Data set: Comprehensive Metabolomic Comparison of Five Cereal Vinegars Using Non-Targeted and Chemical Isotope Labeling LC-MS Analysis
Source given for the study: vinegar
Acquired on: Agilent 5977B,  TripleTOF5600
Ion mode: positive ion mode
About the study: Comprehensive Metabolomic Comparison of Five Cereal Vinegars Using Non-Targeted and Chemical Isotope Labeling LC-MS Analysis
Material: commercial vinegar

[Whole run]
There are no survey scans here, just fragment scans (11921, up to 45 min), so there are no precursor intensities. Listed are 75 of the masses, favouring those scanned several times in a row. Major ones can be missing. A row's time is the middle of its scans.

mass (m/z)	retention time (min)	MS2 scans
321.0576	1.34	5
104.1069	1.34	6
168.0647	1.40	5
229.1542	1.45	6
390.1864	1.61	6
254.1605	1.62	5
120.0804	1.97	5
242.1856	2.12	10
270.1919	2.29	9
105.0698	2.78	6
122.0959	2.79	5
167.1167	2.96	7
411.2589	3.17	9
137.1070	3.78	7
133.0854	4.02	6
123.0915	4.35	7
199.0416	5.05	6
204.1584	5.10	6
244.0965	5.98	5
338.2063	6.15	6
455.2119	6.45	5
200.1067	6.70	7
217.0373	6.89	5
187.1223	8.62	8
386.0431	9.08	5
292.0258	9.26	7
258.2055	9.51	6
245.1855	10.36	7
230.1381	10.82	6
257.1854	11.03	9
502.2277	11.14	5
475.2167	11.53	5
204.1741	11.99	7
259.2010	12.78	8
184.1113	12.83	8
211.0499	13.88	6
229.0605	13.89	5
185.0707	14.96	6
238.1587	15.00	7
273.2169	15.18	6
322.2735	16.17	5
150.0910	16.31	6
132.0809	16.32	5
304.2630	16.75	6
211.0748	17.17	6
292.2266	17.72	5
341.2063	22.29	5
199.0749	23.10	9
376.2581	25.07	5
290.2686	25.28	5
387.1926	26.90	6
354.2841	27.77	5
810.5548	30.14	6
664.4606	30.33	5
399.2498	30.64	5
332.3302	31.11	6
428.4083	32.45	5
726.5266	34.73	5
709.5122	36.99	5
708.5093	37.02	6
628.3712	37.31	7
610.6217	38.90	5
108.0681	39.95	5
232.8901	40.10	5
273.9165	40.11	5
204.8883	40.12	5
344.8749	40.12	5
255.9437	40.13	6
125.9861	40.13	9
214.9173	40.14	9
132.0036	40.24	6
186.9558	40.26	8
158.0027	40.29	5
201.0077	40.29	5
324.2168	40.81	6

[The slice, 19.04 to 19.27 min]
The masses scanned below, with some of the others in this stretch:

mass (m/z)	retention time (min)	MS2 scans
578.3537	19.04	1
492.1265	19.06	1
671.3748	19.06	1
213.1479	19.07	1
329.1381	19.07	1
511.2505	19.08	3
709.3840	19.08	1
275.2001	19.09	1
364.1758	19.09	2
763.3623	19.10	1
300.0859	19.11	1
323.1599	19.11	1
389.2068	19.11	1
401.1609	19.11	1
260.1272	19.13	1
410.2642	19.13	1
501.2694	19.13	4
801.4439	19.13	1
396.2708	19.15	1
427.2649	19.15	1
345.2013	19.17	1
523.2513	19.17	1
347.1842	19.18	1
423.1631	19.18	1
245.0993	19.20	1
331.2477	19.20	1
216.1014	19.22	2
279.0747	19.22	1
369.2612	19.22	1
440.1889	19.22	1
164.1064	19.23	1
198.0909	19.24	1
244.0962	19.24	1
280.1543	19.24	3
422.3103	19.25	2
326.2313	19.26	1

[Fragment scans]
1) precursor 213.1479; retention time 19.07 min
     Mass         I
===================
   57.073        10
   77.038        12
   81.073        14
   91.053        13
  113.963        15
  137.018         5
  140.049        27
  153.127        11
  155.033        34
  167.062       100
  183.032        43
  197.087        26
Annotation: Best ion formula, uncertain: C12H21O3+. This ion alone may not settle the call. Much of the strong signal is not assigned to this ion.

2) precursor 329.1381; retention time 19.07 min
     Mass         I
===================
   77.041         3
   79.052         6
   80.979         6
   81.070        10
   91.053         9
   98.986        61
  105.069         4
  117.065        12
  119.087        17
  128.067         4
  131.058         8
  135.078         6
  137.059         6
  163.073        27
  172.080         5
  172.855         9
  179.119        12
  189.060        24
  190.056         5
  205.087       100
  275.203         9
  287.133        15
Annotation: By mass alone: 119.087 C9H11+, 81.070 C6H9+.

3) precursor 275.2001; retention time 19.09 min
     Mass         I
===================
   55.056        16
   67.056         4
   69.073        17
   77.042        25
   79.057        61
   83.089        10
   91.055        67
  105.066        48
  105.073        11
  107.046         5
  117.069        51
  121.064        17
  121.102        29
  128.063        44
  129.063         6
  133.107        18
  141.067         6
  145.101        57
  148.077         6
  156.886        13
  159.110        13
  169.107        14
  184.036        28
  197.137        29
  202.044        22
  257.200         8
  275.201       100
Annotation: C18H27O2+; most likely C18H26O2 as [M+H]+. No structure assigned.

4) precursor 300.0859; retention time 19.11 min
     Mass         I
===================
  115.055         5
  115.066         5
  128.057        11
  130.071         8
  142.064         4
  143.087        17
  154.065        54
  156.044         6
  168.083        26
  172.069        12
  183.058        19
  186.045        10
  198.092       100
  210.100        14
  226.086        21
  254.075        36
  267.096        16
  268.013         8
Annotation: Losses from the precursor: C2H2O3 to 226.086. By mass alone: 143.087 C11H11+, 115.055 C9H7+.

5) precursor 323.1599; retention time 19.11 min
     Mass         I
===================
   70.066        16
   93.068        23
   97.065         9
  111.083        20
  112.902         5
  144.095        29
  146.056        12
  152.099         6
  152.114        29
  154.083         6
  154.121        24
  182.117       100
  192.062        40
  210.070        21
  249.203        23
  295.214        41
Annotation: By mass alone: 97.065 C6H9O+, 70.066 C4H8N+.

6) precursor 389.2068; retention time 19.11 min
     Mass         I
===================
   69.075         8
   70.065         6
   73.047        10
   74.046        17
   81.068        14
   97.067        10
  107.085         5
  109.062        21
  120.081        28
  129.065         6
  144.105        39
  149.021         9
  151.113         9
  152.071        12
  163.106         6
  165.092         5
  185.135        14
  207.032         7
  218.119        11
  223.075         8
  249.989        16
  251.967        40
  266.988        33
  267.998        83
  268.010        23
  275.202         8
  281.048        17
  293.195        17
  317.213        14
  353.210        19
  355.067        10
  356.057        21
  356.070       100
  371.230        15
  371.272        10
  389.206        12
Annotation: By mass alone: 151.113 C10H15O+, 120.081 C8H10N+, 70.065 C4H8N+.

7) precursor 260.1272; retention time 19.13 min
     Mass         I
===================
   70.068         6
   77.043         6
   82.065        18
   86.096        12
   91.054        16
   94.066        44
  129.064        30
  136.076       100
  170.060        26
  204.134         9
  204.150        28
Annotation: C15H18NO3+; most likely C15H17NO3 as [M+H]+. No structure assigned. Confidence 0.86.
Peak formulas, by exact mass:
  170.060 C11H8NO+
  136.076 C8H10NO+
  94.066 C6H8N+
  91.054 C7H7+
  86.096 C5H12N+
  82.065 C5H8N+

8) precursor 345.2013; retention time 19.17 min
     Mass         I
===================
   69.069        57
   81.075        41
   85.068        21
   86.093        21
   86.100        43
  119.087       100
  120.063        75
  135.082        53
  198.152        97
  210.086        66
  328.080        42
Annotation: By mass alone: 119.087 C9H11+, 69.069 C5H9+.

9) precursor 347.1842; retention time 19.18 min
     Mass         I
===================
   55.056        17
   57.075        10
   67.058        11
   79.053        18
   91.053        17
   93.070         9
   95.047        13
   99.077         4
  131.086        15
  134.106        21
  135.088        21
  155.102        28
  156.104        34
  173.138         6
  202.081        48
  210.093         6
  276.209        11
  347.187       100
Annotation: Ion formula C20H27O5+; adduct and structure open.

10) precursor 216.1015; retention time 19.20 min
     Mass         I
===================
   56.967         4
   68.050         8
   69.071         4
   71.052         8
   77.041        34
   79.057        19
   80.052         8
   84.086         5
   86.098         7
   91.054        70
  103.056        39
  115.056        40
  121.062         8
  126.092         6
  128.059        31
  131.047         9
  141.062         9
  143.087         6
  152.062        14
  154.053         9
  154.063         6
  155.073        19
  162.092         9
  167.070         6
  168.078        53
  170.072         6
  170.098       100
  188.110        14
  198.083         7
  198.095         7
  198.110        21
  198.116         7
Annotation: C13H14NO2+; most likely C13H13NO2 as [M+H]+. No structure assigned.

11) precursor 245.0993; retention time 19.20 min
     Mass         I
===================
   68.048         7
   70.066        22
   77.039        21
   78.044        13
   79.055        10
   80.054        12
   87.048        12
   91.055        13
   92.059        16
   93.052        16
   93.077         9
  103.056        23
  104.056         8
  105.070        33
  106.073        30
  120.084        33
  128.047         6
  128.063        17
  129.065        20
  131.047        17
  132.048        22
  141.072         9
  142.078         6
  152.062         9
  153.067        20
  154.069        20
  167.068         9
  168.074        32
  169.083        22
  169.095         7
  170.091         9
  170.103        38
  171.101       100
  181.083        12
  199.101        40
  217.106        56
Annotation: Best ion formula, uncertain: C14H14NO3+. The selected precursor is its M+1 isotope peak.

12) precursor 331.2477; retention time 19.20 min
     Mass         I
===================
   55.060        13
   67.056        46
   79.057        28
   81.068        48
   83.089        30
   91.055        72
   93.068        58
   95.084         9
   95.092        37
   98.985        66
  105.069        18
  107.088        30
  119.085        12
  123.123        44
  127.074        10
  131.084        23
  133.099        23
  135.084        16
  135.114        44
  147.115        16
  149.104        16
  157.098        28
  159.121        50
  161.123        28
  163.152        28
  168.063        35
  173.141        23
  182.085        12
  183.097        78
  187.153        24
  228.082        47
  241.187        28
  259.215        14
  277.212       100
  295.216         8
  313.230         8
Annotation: Best ion formula, uncertain: C18H35O5+. Much of the strong signal is not assigned to this ion.

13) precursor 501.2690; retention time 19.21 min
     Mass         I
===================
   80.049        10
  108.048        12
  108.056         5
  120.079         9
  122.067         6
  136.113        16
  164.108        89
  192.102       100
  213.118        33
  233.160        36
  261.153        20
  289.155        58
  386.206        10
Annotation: By mass alone: 164.108 C10H14NO+, 136.113 C9H14N+, 80.049 C5H6N+.

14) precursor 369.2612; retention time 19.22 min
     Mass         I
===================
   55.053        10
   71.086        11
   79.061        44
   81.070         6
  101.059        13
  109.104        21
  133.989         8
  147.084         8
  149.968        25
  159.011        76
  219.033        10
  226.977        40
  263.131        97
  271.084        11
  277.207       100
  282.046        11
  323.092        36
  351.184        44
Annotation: By mass alone: 81.070 C6H9+, 71.086 C5H11+, 55.053 C4H7+.

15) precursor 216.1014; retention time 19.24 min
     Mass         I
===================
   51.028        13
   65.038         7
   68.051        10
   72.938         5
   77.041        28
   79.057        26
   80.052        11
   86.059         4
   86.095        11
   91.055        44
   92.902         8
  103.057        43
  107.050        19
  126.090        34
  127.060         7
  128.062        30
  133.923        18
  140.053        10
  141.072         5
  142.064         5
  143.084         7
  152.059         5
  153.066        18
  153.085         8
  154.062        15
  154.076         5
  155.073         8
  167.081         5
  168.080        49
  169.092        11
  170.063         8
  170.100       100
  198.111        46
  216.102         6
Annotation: Best ion formula, uncertain: C13H14NO2+.

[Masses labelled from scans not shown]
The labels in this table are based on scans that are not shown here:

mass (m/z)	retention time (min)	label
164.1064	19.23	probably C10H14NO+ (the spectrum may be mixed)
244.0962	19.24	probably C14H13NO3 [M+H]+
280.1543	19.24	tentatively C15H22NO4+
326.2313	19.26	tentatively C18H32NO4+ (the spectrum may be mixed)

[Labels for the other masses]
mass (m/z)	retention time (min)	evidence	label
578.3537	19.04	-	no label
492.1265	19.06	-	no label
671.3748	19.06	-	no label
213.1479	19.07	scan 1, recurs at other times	tentatively C12H21O3+ (the spectrum may be mixed) (perhaps background, or a peak's tail)
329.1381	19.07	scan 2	no label
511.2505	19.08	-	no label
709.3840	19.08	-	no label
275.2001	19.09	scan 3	probably C18H26O2 [M+H]+
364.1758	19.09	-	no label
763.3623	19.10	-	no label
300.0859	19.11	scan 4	no label
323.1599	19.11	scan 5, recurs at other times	no label (perhaps background, or a peak's tail)
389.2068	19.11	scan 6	no label
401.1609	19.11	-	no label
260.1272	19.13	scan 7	probably C15H17NO3 [M+H]+
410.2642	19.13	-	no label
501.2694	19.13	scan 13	no label
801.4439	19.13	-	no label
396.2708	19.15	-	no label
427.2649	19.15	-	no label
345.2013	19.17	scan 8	no label
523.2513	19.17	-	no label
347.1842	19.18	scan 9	probably C20H27O5+
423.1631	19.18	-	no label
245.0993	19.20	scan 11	perhaps an isotope peak of C14H14NO3+
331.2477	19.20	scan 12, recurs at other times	tentatively C18H35O5+ (the spectrum may be mixed) (perhaps background, or a peak's tail)
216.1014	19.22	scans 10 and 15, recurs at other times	probably C13H13NO2 [M+H]+ (perhaps background, or a peak's tail)
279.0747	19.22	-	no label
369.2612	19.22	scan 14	no label
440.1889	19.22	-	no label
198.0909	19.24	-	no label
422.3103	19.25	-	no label